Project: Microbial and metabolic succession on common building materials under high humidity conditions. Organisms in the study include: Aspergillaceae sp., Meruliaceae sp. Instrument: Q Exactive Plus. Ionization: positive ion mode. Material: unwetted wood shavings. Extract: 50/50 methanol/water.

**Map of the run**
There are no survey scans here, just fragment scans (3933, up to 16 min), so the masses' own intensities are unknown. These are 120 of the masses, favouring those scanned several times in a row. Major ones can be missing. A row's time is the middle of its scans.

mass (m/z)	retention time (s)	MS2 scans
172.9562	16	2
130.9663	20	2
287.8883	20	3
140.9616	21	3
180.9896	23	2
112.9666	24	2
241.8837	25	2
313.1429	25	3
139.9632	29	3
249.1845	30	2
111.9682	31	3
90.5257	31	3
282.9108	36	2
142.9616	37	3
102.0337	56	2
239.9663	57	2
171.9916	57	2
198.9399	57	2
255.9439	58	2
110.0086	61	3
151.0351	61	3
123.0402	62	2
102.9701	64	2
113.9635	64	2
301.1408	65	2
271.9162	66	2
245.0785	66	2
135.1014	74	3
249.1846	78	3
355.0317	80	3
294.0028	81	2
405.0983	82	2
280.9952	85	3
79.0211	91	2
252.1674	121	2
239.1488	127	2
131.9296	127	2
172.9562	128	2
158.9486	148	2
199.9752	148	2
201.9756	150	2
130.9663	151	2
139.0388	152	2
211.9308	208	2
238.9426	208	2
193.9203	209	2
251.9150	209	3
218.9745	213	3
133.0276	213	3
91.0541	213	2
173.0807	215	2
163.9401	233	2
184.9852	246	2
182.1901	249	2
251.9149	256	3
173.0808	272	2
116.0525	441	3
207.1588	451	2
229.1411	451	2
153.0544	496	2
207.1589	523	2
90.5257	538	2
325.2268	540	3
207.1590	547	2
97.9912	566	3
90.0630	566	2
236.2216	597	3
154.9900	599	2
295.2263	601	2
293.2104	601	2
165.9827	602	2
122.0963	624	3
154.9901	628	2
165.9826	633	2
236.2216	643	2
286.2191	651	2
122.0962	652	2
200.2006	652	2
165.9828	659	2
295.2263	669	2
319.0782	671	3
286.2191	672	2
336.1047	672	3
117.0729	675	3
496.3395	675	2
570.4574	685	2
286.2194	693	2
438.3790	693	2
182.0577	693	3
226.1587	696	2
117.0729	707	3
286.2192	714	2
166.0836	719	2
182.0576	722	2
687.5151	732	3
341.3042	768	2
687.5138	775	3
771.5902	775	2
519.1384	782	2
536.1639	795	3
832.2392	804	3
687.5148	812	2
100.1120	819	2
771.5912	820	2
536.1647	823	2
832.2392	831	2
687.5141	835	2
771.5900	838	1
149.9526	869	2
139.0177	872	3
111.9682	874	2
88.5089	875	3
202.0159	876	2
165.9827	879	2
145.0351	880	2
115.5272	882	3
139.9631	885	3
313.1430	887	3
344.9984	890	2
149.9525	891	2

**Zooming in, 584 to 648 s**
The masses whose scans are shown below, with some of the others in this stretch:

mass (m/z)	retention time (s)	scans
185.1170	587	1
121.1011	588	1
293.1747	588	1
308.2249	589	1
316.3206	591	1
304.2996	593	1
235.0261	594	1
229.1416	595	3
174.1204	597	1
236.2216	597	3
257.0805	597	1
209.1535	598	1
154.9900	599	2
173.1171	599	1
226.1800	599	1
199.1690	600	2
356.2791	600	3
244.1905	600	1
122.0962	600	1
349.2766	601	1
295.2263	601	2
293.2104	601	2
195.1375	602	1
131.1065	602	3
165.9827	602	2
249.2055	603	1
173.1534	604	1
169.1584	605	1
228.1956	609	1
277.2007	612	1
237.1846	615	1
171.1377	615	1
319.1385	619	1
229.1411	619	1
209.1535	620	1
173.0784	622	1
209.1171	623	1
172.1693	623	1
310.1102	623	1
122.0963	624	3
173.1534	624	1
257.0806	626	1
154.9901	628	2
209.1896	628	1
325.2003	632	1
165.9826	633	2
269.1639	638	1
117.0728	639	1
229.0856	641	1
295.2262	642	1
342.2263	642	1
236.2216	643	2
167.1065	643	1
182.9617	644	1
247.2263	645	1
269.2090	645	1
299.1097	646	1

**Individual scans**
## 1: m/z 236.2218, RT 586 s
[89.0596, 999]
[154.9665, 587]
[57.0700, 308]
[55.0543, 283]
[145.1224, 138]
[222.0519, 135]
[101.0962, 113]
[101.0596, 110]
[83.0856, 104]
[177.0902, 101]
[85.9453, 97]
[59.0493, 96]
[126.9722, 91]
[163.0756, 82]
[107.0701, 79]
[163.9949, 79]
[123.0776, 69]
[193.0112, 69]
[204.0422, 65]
Tentatively 1-[2-(2-butoxyethoxy)ethoxy]butane, CCCCOCCOCCOCCCC or a related isomer (C12H26O3, [M+NH4]+). Estimated probability 0.51. Likely class: Organooxygen compounds.
Structure candidates for C12H26O3 [M+NH4]+, most likely first: 1-[2-(2-butoxyethoxy)ethoxy]butane, CCCCOCCOCCOCCCC 38%; something else 62%
Peak assignments: 55.0543 = C4H7+; 57.0700 = C4H9+; 59.0493 = C3H7O+; 83.0856 = C6H11+; 101.0596 = C5H9O2+; 101.0962 = C6H13O+; 107.0701 = C4H11O3+

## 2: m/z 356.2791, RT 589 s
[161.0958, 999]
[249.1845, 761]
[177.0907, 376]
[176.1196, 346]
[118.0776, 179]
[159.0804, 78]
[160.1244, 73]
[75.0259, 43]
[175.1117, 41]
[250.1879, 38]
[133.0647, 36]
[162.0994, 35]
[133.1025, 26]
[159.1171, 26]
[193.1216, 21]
[M+NH4]+ of C20H34O4; best candidate, uncertain: 1,4-bis(2-tert-butylperoxypropan-2-yl)benzene, CC(C)(C)OOC(C)(C)c1ccc(C(C)(C)OOC(C)(C)C)cc1. Estimated probability 0.57.
Structure candidates for C20H34O4 [M+NH4]+, most likely first: 1,4-bis(2-tert-butylperoxypropan-2-yl)benzene, CC(C)(C)OOC(C)(C)c1ccc(C(C)(C)OOC(C)(C)C)cc1 57%; something else 43%
Peak assignments: 118.0776 = C9H10+•; 159.0804 = C11H11O+; 161.0958 = C11H13O+; 175.1117 = C12H15O+; 176.1196 = C12H16O+•; 177.0907 = C11H13O2+

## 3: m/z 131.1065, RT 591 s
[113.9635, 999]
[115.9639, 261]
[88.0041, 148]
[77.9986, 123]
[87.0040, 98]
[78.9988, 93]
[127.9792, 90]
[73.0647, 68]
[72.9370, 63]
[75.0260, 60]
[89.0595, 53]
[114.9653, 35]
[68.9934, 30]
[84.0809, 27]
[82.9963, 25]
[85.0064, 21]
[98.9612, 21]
Composition C7H15O2+; not identified further. Another ion of the same compound would help confirm this. Some main peaks are unassigned, so the spectrum may be mixed.

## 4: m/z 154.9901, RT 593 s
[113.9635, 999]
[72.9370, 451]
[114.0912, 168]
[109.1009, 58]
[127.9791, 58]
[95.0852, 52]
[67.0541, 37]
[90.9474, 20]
Probably not a sample metabolite as such: iron adduct ion, FeC4H7N2O+. Estimated probability 0.96.

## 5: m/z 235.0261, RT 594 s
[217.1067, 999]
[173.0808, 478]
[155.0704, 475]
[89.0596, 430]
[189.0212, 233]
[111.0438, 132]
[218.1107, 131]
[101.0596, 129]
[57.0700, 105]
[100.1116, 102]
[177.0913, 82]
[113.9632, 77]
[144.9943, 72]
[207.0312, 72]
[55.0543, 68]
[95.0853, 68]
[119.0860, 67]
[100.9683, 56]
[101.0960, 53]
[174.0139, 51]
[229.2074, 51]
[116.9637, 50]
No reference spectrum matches. No confident formula. Precursor loses CH2O2 to 189.0212, SO3 to 155.0704. Small ions: 95.0853 C7H11+, 89.0596 C4H9O2+, 57.0700 C4H9+, 55.0543 C4H7+. Possible markers: 89.0596 (polyethylene glycol unit).

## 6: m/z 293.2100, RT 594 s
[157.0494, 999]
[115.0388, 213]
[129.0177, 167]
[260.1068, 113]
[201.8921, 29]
Composition C18H29O3+; not identified further. A better scan would help confirm this. Some main peaks are unassigned, so the spectrum may be mixed.

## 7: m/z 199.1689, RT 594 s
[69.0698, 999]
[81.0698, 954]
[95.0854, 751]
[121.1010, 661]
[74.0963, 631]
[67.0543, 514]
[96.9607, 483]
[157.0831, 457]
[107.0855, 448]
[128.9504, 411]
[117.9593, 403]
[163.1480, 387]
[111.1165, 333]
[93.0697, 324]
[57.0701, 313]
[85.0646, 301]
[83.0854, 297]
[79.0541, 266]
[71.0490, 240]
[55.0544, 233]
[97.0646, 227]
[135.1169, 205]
C12H23O2+; most likely C12H22O2 as [M+H]+. No structure assigned. Estimated probability 0.93.
Peak assignments: 55.0544 = C4H7+; 57.0701 = C4H9+; 67.0543 = C5H7+; 69.0698 = C5H9+; 71.0490 = C4H7O+; 79.0541 = C6H7+; 81.0698 = C6H9+; 83.0854 = C6H11+; 85.0646 = C5H9O+; 93.0697 = C7H9+; 95.0854 = C7H11+; 97.0646 = C6H9O+; 107.0855 = C8H11+; 111.1165 = C8H15+; 121.1010 = C9H13+; 135.1169 = C10H15+; 163.1480 = C12H19+

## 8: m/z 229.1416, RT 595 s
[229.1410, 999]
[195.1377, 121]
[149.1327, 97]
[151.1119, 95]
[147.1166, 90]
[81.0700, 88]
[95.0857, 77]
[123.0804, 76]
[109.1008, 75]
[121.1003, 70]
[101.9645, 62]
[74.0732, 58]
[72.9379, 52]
Best ion formula, uncertain: C10H22NaO4+. Another ion of the same compound would help confirm this. Estimated probability 0.64.
Peak assignments: 81.0700 = C6H9+; 95.0857 = C7H11+; 109.1008 = C8H13+; 121.1003 = C9H13+; 123.0804 = C8H11O+; 151.1119 = C10H15O+; 229.1410 = C10H22NaO4+ precursor

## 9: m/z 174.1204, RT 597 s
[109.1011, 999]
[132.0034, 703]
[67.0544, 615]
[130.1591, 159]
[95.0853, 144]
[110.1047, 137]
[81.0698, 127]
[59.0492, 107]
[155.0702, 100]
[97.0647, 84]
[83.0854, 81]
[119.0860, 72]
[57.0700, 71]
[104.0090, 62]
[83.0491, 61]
C9H17O3+; most likely C9H16O3 as [M+H]+. No structure assigned. What was isolated is the M+1 isotope of that ion. Estimated probability 0.88.

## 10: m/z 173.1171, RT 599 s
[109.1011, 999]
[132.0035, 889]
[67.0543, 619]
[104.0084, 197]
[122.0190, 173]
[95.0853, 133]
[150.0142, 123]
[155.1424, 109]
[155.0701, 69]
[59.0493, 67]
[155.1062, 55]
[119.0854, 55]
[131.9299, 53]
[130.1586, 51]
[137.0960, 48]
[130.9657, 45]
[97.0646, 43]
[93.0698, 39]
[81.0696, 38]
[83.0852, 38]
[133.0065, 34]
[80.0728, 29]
C9H17O3+; most likely C9H16O3 as [M+H]+. No structure assigned. Estimated probability 0.97.
Peak assignments: 59.0493 = C3H7O+; 67.0543 = C5H7+; 95.0853 = C7H11+; 97.0646 = C6H9O+; 109.1011 = C8H13+; 119.0854 = C9H11+; 137.0960 = C9H13O+; 155.1062 = C9H15O2+

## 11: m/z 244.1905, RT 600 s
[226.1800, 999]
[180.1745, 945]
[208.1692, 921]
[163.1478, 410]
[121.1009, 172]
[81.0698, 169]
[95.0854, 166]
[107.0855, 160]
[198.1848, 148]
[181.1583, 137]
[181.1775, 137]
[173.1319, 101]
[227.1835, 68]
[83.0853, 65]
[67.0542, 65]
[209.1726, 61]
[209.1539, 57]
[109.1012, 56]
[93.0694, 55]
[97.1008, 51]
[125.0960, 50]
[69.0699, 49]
C13H26NO3+; most likely C13H25NO3 as [M+H]+. No structure assigned. Estimated probability 0.97.
Structure candidates for C13H25NO3 [M+H]+, most likely first: 13-amino-13-oxotridecanoic acid, NC(=O)CCCCCCCCCCCC(=O)O (in silico) 21%; something else 79%
Peak assignments: 67.0542 = C5H7+; 69.0699 = C5H9+; 81.0698 = C6H9+; 83.0853 = C6H11+; 93.0694 = C7H9+; 95.0854 = C7H11+; 97.1008 = C7H13+; 107.0855 = C8H11+; 109.1012 = C8H13+; 121.1009 = C9H13+; 125.0960 = C8H13O+; 163.1478 = C12H19+; 173.1319 = C13H17+; 180.1745 = C12H22N+; 181.1583 = C12H21O+; 198.1848 = C12H24NO+; 208.1692 = C13H22NO+; 209.1539 = C13H21O2+; 226.1800 = C13H24NO2+

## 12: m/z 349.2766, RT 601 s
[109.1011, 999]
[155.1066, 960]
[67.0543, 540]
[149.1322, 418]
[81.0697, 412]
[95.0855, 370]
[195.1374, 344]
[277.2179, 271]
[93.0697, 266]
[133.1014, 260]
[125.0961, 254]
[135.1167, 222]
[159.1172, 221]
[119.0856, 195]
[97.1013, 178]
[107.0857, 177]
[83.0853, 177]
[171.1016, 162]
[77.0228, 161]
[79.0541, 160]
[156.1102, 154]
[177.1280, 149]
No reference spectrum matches. No confident formula. Small ions: 159.1172 C12H15+, 149.1322 C11H17+, 135.1167 C10H15+, 133.1014 C10H13+, 119.0856 C9H11+, 109.1011 C8H13+, 107.0857 C8H11+, 97.1013 C7H13+, 95.0855 C7H11+, 93.0697 C7H9+, 83.0853 C6H11+, 81.0697 C6H9+, 79.0541 C6H7+, 77.0228 C2H5O3+, 67.0543 C5H7+.

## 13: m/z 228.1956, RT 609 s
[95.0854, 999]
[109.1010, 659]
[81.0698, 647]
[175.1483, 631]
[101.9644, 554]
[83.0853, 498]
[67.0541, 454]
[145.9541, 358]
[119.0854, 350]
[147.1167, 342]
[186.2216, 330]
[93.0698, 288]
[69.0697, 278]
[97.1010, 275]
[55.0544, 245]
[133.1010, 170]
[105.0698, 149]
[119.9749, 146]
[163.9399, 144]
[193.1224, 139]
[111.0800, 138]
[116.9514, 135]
Composition C13H26NO2+; not identified further. Estimated probability 0.99.
Peak assignments: 55.0544 = C4H7+; 67.0541 = C5H7+; 69.0697 = C5H9+; 81.0698 = C6H9+; 83.0853 = C6H11+; 93.0698 = C7H9+; 95.0854 = C7H11+; 97.1010 = C7H13+; 105.0698 = C8H9+; 109.1010 = C8H13+; 111.0800 = C7H11O+; 119.0854 = C9H11+; 133.1010 = C10H13+; 147.1167 = C11H15+; 175.1483 = C13H19+

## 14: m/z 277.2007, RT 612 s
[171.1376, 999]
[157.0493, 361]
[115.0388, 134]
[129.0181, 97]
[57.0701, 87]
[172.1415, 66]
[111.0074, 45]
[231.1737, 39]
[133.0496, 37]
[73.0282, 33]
C14H29O5+; most likely C14H28O5 as [M+H]+. No structure assigned. Estimated probability 0.93. Likely class: Fatty Acyls.
Structure candidates for C14H28O5 [M+H]+, most likely first: 2-[2-(2-hydroxyethoxy)ethoxy]ethyl octanoate, CCCCCCCC(=O)OCCOCCOCCO 46%; something else 54%
Peak assignments: 57.0701 = C4H9+; 115.0388 = C5H7O3+; 171.1376 = C10H19O2+

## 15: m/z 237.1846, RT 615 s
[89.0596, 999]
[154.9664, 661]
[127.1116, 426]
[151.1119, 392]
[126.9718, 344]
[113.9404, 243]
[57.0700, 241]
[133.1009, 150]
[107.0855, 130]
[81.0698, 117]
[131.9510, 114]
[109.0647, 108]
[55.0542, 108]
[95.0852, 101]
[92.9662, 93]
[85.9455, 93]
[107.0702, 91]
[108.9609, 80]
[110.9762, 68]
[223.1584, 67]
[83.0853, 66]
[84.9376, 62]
C15H25O2+; most likely C15H24O2 as [M+H]+. No structure assigned. Estimated probability 0.95.
Peak assignments: 55.0542 = C4H7+; 57.0700 = C4H9+; 81.0698 = C6H9+; 83.0853 = C6H11+; 95.0852 = C7H11+; 107.0855 = C8H11+; 109.0647 = C7H9O+; 127.1116 = C8H15O+; 133.1009 = C10H13+; 151.1119 = C10H15O+

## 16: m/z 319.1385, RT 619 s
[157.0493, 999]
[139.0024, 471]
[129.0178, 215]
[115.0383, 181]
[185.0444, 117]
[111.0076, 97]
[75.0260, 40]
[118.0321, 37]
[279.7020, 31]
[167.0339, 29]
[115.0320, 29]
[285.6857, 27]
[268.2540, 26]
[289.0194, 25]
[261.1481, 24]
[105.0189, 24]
[M+H]+ of C14H22O8. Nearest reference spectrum Acetyltriethyl citrate, CCOC(=O)CC(CC(=O)OCC)(OC(C)=O)C(=O)OCC; the fit is partial, so an isomer is as likely.
Peak assignments: 115.0383 = C5H7O3+; 129.0178 = C5H5O4+; 157.0493 = C7H9O4+; 167.0339 = C8H7O4+; 185.0444 = C8H9O5+

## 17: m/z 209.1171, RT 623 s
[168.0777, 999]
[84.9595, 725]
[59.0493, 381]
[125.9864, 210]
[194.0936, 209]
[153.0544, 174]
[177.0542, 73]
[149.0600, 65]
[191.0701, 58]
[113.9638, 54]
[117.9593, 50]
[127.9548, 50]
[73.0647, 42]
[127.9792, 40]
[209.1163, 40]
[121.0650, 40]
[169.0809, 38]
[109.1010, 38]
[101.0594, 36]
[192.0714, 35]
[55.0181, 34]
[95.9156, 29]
C12H17O3+; most likely C12H16O3 as [M+H]+. No structure assigned. Estimated probability 0.97. Likely class: Phenol ethers.
Structure candidates for C12H16O3 [M+H]+, most likely first: Elemicin, C=CCc1cc(OC)c(OC)c(OC)c1 50%; gamma-Asarone, C=CCc1cc(OC)c(OC)cc1OC 22%; something else 28%
Peak assignments: 59.0493 = C3H7O+; 73.0647 = C4H9O+; 149.0600 = C9H9O2+; 153.0544 = C8H9O3+; 168.0777 = C9H12O3+•; 194.0936 = C11H14O3+•; 209.1163 = C12H17O3+ precursor

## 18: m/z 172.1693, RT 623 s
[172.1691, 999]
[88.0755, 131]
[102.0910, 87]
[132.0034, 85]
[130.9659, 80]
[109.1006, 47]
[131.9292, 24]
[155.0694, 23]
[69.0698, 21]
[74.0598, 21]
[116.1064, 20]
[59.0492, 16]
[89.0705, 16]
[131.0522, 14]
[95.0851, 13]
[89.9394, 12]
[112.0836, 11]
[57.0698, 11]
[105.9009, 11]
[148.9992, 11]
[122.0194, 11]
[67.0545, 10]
C10H22NO+; most likely C10H21NO as [M+H]+. No structure assigned. Estimated probability 0.97.
Structure candidates for C10H21NO [M+H]+, most likely first: Decanamide, CCCCCCCCCC(N)=O 23%; something else 77%
Peak assignments: 57.0698 = C4H9+; 59.0492 = C3H7O+; 67.0545 = C5H7+; 69.0698 = C5H9+; 74.0598 = C3H8NO+; 88.0755 = C4H10NO+; 95.0851 = C7H11+; 102.0910 = C5H12NO+; 109.1006 = C8H13+; 116.1064 = C6H14NO+; 172.1691 = C10H22NO+ precursor

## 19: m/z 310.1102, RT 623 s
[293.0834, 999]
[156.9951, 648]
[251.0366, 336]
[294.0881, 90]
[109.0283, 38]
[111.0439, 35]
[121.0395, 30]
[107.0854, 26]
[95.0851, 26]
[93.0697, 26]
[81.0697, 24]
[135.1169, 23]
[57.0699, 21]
[M+NH4]+ of C15H16O4S; best candidate, uncertain: 4-((4-Isopropoxyphenyl)sulfonyl)phenol, CC(C)Oc1ccc(S(=O)(=O)c2ccc(O)cc2)cc1. Estimated probability 0.60. Likely class: Benzene and substituted derivatives.
Structure candidates for C15H16O4S [M+NH4]+, most likely first: 4-((4-Isopropoxyphenyl)sulfonyl)phenol, CC(C)Oc1ccc(S(=O)(=O)c2ccc(O)cc2)cc1 60%; something else 40%
Peak assignments: 156.9951 = C6H5O3S+; 251.0366 = C12H11O4S+; 293.0834 = C15H17O4S+

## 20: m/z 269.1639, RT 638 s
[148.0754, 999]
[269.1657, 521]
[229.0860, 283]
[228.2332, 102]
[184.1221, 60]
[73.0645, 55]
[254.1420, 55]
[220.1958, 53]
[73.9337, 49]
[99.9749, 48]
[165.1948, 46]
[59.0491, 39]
[M+H]+ of C17H20N2O; best candidate, uncertain: Michler`s ketone, CN(C)c1ccc(C(=O)c2ccc(N(C)C)cc2)cc1. Estimated probability 0.66.
Structure candidates for C17H20N2O [M+H]+, most likely first: Michler`s ketone, CN(C)c1ccc(C(=O)c2ccc(N(C)C)cc2)cc1 66%; 1,3-diethyldiphenylurea, CCN(C(=O)N(CC)c1ccccc1)c1ccccc1 6%; something else 28%
Peak assignments: 73.0645 = C4H9O+; 148.0754 = C9H10NO+; 269.1657 = C17H21N2O+ precursor

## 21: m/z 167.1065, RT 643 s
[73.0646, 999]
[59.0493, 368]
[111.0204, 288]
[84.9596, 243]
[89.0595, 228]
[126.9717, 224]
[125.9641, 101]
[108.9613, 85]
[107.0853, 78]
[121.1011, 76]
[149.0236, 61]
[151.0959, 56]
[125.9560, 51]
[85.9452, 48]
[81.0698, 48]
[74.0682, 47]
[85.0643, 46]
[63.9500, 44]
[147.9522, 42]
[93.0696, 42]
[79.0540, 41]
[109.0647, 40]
Composition C10H15O2+; not identified further. Estimated probability 1.00.
Peak assignments: 59.0493 = C3H7O+; 73.0646 = C4H9O+; 79.0540 = C6H7+; 81.0698 = C6H9+; 85.0643 = C5H9O+; 93.0696 = C7H9+; 107.0853 = C8H11+; 109.0647 = C7H9O+; 121.1011 = C9H13+

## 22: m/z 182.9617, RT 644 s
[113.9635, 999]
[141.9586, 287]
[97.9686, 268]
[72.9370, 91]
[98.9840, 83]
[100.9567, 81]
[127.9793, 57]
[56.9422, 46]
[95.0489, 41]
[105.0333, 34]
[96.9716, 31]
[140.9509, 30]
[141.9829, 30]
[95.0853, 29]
Likely inorganic or metal-containing ion. Estimated probability 0.80.

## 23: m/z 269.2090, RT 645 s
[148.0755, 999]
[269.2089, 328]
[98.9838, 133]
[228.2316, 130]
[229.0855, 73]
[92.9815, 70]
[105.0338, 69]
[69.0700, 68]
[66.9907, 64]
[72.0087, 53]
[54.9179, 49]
Composition C14H30NaO3+; not identified further. Another ion of the same compound would help confirm this.

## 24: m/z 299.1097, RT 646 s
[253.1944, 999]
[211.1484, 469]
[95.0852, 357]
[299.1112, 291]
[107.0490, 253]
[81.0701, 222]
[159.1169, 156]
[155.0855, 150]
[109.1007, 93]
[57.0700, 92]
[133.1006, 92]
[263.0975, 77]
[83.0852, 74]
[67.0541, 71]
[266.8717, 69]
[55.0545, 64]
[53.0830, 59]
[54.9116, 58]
Best ion formula, uncertain: C12H20NaO7+. Another ion of the same compound would help confirm this.

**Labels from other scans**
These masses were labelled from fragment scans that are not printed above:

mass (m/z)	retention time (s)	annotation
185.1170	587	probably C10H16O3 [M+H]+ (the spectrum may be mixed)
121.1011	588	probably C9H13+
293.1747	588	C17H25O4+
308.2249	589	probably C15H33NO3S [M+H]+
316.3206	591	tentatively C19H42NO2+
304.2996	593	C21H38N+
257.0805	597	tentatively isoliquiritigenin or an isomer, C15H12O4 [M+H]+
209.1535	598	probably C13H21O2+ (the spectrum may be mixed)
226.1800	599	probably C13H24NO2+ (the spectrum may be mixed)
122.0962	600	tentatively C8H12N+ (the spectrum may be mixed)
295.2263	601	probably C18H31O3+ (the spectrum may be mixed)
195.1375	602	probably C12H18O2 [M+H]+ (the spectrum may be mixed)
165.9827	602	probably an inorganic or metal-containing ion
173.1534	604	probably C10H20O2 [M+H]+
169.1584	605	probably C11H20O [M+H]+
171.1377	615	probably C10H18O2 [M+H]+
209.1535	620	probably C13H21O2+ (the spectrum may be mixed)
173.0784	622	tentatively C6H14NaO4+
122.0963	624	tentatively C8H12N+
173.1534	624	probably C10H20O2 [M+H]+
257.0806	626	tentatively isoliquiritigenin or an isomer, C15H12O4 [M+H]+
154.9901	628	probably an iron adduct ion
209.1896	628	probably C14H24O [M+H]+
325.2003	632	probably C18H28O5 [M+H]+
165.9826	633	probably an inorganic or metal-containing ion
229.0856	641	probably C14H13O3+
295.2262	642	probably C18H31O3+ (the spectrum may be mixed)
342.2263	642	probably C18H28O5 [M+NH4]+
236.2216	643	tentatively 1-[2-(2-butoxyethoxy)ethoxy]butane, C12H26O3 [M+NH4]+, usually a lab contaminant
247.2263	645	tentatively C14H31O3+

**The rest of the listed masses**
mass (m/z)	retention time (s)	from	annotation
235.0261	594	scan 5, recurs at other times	unlabelled (perhaps background, or a peak's tail)
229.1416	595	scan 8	tentatively C10H22NaO4+
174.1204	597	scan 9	perhaps an isotope peak of C9H17O3+
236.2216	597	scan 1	tentatively 1-[2-(2-butoxyethoxy)ethoxy]butane or an isomer, C12H26O3 [M+NH4]+, usually a lab contaminant
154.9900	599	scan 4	probably an iron adduct ion
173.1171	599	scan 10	probably C9H16O3 [M+H]+
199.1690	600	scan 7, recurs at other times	probably C12H22O2 [M+H]+ (perhaps background, or a peak's tail)
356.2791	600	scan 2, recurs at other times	tentatively 1,4-bis(2-tert-butylperoxypropan-2-yl)benzene, C20H34O4 [M+NH4]+, usually a lab contaminant (perhaps background, or a peak's tail)
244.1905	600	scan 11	probably C13H25NO3 [M+H]+
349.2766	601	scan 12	unlabelled
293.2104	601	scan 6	probably C18H29O3+ (the spectrum may be mixed)
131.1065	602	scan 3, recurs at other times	probably C7H15O2+ (the spectrum may be mixed) (perhaps background, or a peak's tail)
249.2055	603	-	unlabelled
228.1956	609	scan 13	C13H26NO2+
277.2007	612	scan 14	probably C14H28O5 [M+H]+
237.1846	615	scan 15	probably C15H24O2 [M+H]+
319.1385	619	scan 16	tentatively Acetyltriethyl citrate or an isomer, C14H22O8 [M+H]+, usually a lab contaminant
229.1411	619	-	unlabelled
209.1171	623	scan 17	probably C12H16O3 [M+H]+
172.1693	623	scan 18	probably C10H21NO [M+H]+
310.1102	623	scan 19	tentatively 4-((4-Isopropoxyphenyl)sulfonyl)phenol, C15H16O4S [M+NH4]+, usually a lab contaminant
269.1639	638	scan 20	tentatively Michler`s ketone, C17H20N2O [M+H]+, usually a lab contaminant
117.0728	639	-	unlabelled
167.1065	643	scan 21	C10H15O2+
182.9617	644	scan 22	probably an inorganic or metal-containing ion
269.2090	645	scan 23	probably C14H30NaO3+
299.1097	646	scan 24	tentatively C12H20NaO7+